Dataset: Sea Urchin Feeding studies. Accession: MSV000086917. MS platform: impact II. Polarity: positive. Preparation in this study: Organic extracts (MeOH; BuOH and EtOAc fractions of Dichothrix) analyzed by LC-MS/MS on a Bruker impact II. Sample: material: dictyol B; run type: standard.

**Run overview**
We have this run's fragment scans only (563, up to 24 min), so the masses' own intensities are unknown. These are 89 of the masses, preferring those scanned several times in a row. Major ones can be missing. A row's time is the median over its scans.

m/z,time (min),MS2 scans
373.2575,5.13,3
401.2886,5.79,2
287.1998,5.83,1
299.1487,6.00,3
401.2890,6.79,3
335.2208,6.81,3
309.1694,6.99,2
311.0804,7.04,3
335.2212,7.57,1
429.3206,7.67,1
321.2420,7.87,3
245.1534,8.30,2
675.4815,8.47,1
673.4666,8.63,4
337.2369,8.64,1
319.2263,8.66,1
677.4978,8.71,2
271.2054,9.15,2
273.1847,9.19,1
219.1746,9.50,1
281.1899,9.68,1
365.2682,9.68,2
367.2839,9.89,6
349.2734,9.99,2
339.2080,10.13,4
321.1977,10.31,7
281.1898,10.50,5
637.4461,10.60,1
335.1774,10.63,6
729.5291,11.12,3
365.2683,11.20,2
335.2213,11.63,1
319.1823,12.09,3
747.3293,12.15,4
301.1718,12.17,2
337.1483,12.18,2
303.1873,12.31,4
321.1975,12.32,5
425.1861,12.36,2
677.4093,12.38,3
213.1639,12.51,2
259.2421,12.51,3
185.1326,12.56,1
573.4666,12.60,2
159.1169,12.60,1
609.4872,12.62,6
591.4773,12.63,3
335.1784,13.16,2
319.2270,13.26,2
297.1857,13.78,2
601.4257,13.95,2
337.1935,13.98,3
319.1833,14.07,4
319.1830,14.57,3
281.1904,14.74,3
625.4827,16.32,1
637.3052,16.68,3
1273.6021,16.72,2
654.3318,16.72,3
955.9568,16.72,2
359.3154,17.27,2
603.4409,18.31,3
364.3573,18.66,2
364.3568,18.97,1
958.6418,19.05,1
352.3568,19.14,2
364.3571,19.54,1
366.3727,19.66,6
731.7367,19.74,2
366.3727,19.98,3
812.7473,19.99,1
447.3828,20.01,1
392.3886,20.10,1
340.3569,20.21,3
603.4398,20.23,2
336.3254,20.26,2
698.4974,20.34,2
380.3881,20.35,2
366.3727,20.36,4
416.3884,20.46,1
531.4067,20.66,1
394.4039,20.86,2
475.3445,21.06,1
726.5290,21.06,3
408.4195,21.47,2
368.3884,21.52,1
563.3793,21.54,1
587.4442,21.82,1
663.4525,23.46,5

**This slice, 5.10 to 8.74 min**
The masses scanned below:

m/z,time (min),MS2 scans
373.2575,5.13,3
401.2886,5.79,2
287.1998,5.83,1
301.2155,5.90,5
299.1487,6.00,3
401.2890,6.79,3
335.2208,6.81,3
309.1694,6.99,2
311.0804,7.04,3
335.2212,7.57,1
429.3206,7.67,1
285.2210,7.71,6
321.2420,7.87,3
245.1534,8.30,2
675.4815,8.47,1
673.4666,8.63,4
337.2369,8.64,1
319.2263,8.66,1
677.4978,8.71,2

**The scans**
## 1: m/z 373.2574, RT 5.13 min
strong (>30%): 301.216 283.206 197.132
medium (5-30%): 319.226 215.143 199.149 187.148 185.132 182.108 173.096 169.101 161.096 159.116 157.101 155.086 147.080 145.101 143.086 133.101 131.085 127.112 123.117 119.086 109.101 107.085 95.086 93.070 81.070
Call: Likely formula C20H36O6 ([M+H]+, ion C20H37O6+).
Peak formulas, by exact mass: 319.226 C20H31O3+ loss of 3 H2O; 301.216 C20H29O2+; 283.206 C20H27O+; 173.096 C12H13O+; 161.096 C11H13O+; 147.080 C10H11O+; 127.112 C8H15O+; 123.117 C9H15+; 119.086 C9H11+; 109.101 C8H13+; 107.085 C8H11+; 95.086 C7H11+; 93.070 C7H9+; 81.070 C6H9+

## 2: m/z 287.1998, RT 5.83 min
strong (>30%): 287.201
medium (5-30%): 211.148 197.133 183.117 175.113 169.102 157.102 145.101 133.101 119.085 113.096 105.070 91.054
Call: [M+H-H2O]+ of C19H28O3, probably 7a hydroxy dhea, CC12CCC3C(C(O)C=C4CC(O)CCC43C)C1CCC2=O.
Peak formulas, by exact mass: 287.201 C19H27O2+ (precursor); 119.085 C9H11+; 113.096 C7H13O+; 105.070 C8H9+; 91.054 C7H7+
Ranked candidates for C19H28O3 [M+H-H2O]+: 7a hydroxy dhea, CC12CCC3C(C(O)C=C4CC(O)CCC43C)C1CCC2=O, p=75%; something else, p=25%

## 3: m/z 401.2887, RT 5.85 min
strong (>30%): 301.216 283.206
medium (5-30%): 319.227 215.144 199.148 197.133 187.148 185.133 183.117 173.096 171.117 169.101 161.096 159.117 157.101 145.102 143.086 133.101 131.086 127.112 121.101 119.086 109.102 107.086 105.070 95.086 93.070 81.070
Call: Likely formula C22H40O6 ([M+H]+, ion C22H41O6+).
Peak formulas, by exact mass: 319.227 C20H31O3+; 301.216 C20H29O2+; 283.206 C20H27O+; 215.144 C15H19O+; 173.096 C12H13O+; 161.096 C11H13O+; 127.112 C8H15O+; 119.086 C9H11+; 109.102 C8H13+; 107.086 C8H11+; 105.070 C8H9+; 95.086 C7H11+; 93.070 C7H9+; 81.070 C6H9+

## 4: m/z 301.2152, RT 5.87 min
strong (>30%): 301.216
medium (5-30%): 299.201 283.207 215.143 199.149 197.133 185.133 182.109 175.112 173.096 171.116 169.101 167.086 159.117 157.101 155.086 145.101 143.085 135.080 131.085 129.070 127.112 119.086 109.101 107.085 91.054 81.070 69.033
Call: The ion is C20H29O2+.
Peak formulas, by exact mass: 301.216 C20H29O2+ (precursor); 283.207 C20H27O+ loss of H2O; 215.143 C15H19O+ loss of C5H10O; 182.109 C14H14+•; 175.112 C12H15O+; 173.096 C12H13O+; 135.080 C9H11O+; 129.070 C10H9+; 127.112 C8H15O+; 119.086 C9H11+; 109.101 C8H13+; 107.085 C8H11+; 91.054 C7H7+; 81.070 C6H9+; 69.033 C4H5O+

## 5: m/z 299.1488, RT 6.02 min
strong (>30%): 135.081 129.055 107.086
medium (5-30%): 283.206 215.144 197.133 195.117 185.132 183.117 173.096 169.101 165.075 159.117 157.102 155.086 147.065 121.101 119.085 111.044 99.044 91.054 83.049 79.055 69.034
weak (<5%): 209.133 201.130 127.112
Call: Likely formula C15H22O6 ([M+H]+, ion C15H23O6+).
Peak formulas, by exact mass: 173.096 C12H13O+; 165.075 C6H13O5+; 147.065 C6H11O4+; 135.081 C9H11O+; 129.055 C6H9O3+; 127.112 C8H15O+; 119.085 C9H11+; 111.044 C6H7O2+; 107.086 C8H11+; 99.044 C5H7O2+; 91.054 C7H7+; 83.049 C5H7O+; 79.055 C6H7+; 69.034 C4H5O+
Ranked candidates for C15H22O6 [M+H]+: Cc1ccc(C2OCC(O)C(C(O)C(O)CO)O2)cc1C, p=17%; Cc1ccc(C2OC(CO)C(O)C(C(O)CO)O2)cc1C, p=8%; Cc1ccc(C2OCC(O)C(C(O)C(O)CO)O2)c(C)c1, p=6%; something else, p=69%

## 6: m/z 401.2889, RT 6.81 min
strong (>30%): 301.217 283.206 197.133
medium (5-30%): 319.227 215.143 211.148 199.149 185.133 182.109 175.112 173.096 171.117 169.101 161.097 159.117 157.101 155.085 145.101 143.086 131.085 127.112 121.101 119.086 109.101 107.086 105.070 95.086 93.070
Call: Likely formula C22H40O6 ([M+H]+, ion C22H41O6+).
Peak formulas, by exact mass: 319.227 C20H31O3+; 301.217 C20H29O2+; 283.206 C20H27O+; 215.143 C15H19O+; 175.112 C12H15O+; 173.096 C12H13O+; 161.097 C11H13O+; 127.112 C8H15O+; 119.086 C9H11+; 109.101 C8H13+; 107.086 C8H11+; 105.070 C8H9+; 95.086 C7H11+; 93.070 C7H9+

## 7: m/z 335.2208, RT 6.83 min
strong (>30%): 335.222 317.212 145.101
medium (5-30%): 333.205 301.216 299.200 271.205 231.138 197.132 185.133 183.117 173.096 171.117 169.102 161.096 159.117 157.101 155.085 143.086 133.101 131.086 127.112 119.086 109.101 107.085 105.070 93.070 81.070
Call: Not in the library, but it fragments like Verrucarol (CC1=CC2OC3CC(O)C(C)(C2(CO)CC1)C31CO1) offset by +68.0626 = +C5H8. So [M+H]+ of C20H30O4. Treat the relationship as a lead only.
Peak formulas, by exact mass: 335.222 C20H31O4+ (precursor); 317.212 C20H29O3+ loss of H2O; 299.200 C20H27O2+ loss of 2 H2O; 271.205 C19H27O+ loss of CH2O2 + H2O; 231.138 C15H19O2+; 173.096 C12H13O+; 161.096 C11H13O+; 119.086 C9H11+; 109.101 C8H13+; 107.085 C8H11+; 105.070 C8H9+; 93.070 C7H9+; 81.070 C6H9+

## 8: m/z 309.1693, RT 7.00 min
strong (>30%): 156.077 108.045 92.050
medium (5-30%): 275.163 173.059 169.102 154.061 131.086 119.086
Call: Fragments with one fitting formula: 119.086 C9H11+, 108.045 C6H6NO+, 92.050 C6H6N+. No formula scored well. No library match.

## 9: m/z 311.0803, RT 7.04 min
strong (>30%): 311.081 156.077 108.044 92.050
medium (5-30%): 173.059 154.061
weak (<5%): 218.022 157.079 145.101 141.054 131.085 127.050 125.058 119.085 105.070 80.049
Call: [M+H]+ of Sulfadimethoxine (C12H14N4O4S); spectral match. COc1cc(NS(=O)(=O)c2ccc(N)cc2)nc(OC)n1.
Peak formulas, by exact mass: 311.081 C12H15N4O4S+ (precursor); 218.022 C6H8N3O4S+ from *S(=O)(=O)Nc1cc(OC)nc(OC)n1; 156.077 C6H10N3O2+ from *Nc1cc(OC)nc(OC)n1; 154.061 C6H8N3O2+ from *Nc1cc(OC)nc(OC)n1; 127.050 C5H7N2O2+; 108.044 C6H6NO+; 92.050 C6H6N+ from *c1ccc(N)cc1; 80.049 C5H6N+

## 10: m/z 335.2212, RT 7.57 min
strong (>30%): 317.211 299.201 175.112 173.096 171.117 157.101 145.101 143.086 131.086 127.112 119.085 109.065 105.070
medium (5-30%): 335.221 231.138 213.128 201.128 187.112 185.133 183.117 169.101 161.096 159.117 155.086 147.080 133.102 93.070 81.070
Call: The ion is C20H31O4+.
Peak formulas, by exact mass: 335.221 C20H31O4+ (precursor); 317.211 C20H29O3+ loss of H2O; 299.201 C20H27O2+ loss of 2 H2O; 231.138 C15H19O2+; 201.128 C14H17O+; 187.112 C13H15O+; 175.112 C12H15O+; 173.096 C12H13O+; 161.096 C11H13O+; 147.080 C10H11O+; 127.112 C8H15O+; 119.085 C9H11+; 109.065 C7H9O+; 105.070 C8H9+; 93.070 C7H9+; 81.070 C6H9+

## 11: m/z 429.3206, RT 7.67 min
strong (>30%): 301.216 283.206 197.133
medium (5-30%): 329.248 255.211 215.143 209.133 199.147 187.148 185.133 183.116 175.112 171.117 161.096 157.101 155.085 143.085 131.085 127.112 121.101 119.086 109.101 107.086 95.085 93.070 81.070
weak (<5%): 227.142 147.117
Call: Fragments with one fitting formula: 119.086 C9H11+, 109.101 C8H13+, 107.086 C8H11+, 95.085 C7H11+, 93.070 C7H9+, 81.070 C6H9+. No formula scored well. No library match.

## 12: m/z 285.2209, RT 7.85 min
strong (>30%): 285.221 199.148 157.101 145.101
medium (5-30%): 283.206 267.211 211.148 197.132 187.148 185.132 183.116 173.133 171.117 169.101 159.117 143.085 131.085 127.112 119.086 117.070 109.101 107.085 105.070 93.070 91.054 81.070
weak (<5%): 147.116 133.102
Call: The ion is C20H29O+.
Peak formulas, by exact mass: 285.221 C20H29O+ (precursor); 267.211 C20H27+ loss of H2O; 127.112 C8H15O+; 119.086 C9H11+; 117.070 C9H9+; 109.101 C8H13+; 107.085 C8H11+; 105.070 C8H9+; 93.070 C7H9+; 91.054 C7H7+; 81.070 C6H9+

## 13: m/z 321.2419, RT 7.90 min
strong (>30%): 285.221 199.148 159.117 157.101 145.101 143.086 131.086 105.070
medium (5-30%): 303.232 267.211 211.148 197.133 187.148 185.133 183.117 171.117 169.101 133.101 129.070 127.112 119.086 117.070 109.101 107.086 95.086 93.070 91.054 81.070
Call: The ion is C20H33O3+.
Peak formulas, by exact mass: 303.232 C20H31O2+ loss of H2O; 285.221 C20H29O+ loss of 2 H2O; 267.211 C20H27+ loss of 3 H2O; 129.070 C10H9+; 127.112 C8H15O+; 119.086 C9H11+; 117.070 C9H9+; 109.101 C8H13+; 107.086 C8H11+; 105.070 C8H9+; 95.086 C7H11+; 93.070 C7H9+; 91.054 C7H7+; 81.070 C6H9+

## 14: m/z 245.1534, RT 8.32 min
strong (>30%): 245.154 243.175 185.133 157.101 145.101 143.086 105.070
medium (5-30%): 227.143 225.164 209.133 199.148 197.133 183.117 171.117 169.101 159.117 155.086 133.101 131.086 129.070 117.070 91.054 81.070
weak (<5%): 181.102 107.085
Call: The ion is C16H21O2+.
Peak formulas, by exact mass: 245.154 C16H21O2+ (precursor); 227.143 C16H19O+ loss of H2O; 209.133 C16H17+ loss of 2 H2O; 181.102 C14H13+; 129.070 C10H9+; 117.070 C9H9+; 107.085 C8H11+; 105.070 C8H9+; 91.054 C7H7+; 81.070 C6H9+

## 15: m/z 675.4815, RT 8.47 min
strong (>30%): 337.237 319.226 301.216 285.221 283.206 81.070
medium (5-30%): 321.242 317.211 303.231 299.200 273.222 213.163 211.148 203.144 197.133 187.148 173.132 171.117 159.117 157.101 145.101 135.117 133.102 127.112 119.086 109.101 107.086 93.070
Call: Candidate ion formulas, none certain: C40H67O8+ 0.77. Top candidate: [M+H]+ of C40H66O8. Under C40H67O8+: peaks explained: 337.237 C20H33O4+, 321.242 C20H33O3+, 319.226 C20H31O3+, 317.211 C20H29O3+, 303.231 C20H31O2+, 301.216 C20H29O2+, 299.200 C20H27O2+, 285.221 C20H29O+, 283.206 C20H27O+, 273.222 C19H29O+, 213.163 C16H21+, 203.144 C14H19O+, 135.117 C10H15+, 127.112 C8H15O+, 119.086 C9H11+, 109.101 C8H13+, 107.086 C8H11+, 93.070 C7H9+, 81.070 C6H9+. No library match.

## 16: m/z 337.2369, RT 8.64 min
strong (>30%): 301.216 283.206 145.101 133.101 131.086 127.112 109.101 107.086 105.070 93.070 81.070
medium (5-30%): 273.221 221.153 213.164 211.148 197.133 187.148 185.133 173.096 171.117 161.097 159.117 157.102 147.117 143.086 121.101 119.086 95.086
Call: The ion is C20H33O4+.
Peak formulas, by exact mass: 301.216 C20H29O2+ loss of 2 H2O; 283.206 C20H27O+ loss of 3 H2O; 273.221 C19H29O+ loss of CH2O2 + H2O; 221.153 C14H21O2+; 173.096 C12H13O+; 161.097 C11H13O+; 127.112 C8H15O+; 119.086 C9H11+; 109.101 C8H13+; 107.086 C8H11+; 105.070 C8H9+; 95.086 C7H11+; 93.070 C7H9+; 81.070 C6H9+

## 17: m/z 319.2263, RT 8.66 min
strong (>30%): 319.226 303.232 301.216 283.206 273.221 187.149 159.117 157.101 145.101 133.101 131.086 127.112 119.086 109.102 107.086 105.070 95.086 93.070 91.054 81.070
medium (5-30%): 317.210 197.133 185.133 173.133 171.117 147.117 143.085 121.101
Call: The ion is C20H31O3+.
Peak formulas, by exact mass: 319.226 C20H31O3+ (precursor); 301.216 C20H29O2+ loss of H2O; 283.206 C20H27O+ loss of 2 H2O; 273.221 C19H29O+ loss of CH2O2; 127.112 C8H15O+; 119.086 C9H11+; 109.102 C8H13+; 107.086 C8H11+; 105.070 C8H9+; 95.086 C7H11+; 93.070 C7H9+; 91.054 C7H7+; 81.070 C6H9+

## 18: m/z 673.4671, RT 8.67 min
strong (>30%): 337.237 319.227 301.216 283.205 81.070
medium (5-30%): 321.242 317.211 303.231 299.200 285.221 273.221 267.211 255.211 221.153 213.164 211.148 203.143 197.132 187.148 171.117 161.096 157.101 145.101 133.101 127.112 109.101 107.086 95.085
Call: The ion is C40H65O8+.
Peak formulas, by exact mass: 337.237 C20H33O4+; 321.242 C20H33O3+; 319.227 C20H31O3+; 317.211 C20H29O3+; 303.231 C20H31O2+; 301.216 C20H29O2+; 299.200 C20H27O2+; 285.221 C20H29O+; 283.205 C20H27O+; 273.221 C19H29O+; 267.211 C20H27+; 255.211 C19H27+; 221.153 C14H21O2+; 213.164 C16H21+; 203.143 C14H19O+; 161.096 C11H13O+; 127.112 C8H15O+; 109.101 C8H13+; 107.086 C8H11+; 95.085 C7H11+; 81.070 C6H9+

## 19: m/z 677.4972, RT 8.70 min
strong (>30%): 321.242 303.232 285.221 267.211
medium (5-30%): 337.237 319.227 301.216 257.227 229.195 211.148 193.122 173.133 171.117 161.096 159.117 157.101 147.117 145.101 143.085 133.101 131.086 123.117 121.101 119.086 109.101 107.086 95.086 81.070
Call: The ion is C40H69O8+.
Peak formulas, by exact mass: 337.237 C20H33O4+; 321.242 C20H33O3+; 319.227 C20H31O3+; 303.232 C20H31O2+; 301.216 C20H29O2+; 285.221 C20H29O+; 267.211 C20H27+; 257.227 C19H29+; 229.195 C17H25+; 193.122 C12H17O2+; 161.096 C11H13O+; 123.117 C9H15+; 119.086 C9H11+; 109.101 C8H13+; 107.086 C8H11+; 95.086 C7H11+; 81.070 C6H9+

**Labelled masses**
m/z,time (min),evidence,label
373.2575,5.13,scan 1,probably C20H36O6 [M+H]+
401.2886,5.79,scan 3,probably C22H40O6 [M+H]+
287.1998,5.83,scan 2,"likely 7a hydroxy dhea, C19H28O3 [M+H-H2O]+"
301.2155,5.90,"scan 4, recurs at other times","C20H29O2+ (perhaps background, or a peak's tail)"
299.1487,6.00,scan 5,probably C15H22O6 [M+H]+
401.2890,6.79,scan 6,probably C22H40O6 [M+H]+
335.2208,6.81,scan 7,probably C20H30O4 [M+H]+
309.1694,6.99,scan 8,unknown
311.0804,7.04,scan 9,"putatively Sulfadimethoxine, C12H14N4O4S [M+H]+, often an added standard"
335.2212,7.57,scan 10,C20H31O4+
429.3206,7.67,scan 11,unknown
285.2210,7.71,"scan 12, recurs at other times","C20H29O+ (perhaps background, or a peak's tail)"
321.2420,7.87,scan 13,C20H33O3+
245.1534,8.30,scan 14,C16H21O2+
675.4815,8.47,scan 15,unknown
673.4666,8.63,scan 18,C40H65O8+
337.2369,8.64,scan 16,C20H33O4+
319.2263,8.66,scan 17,C20H31O3+
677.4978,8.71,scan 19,C40H69O8+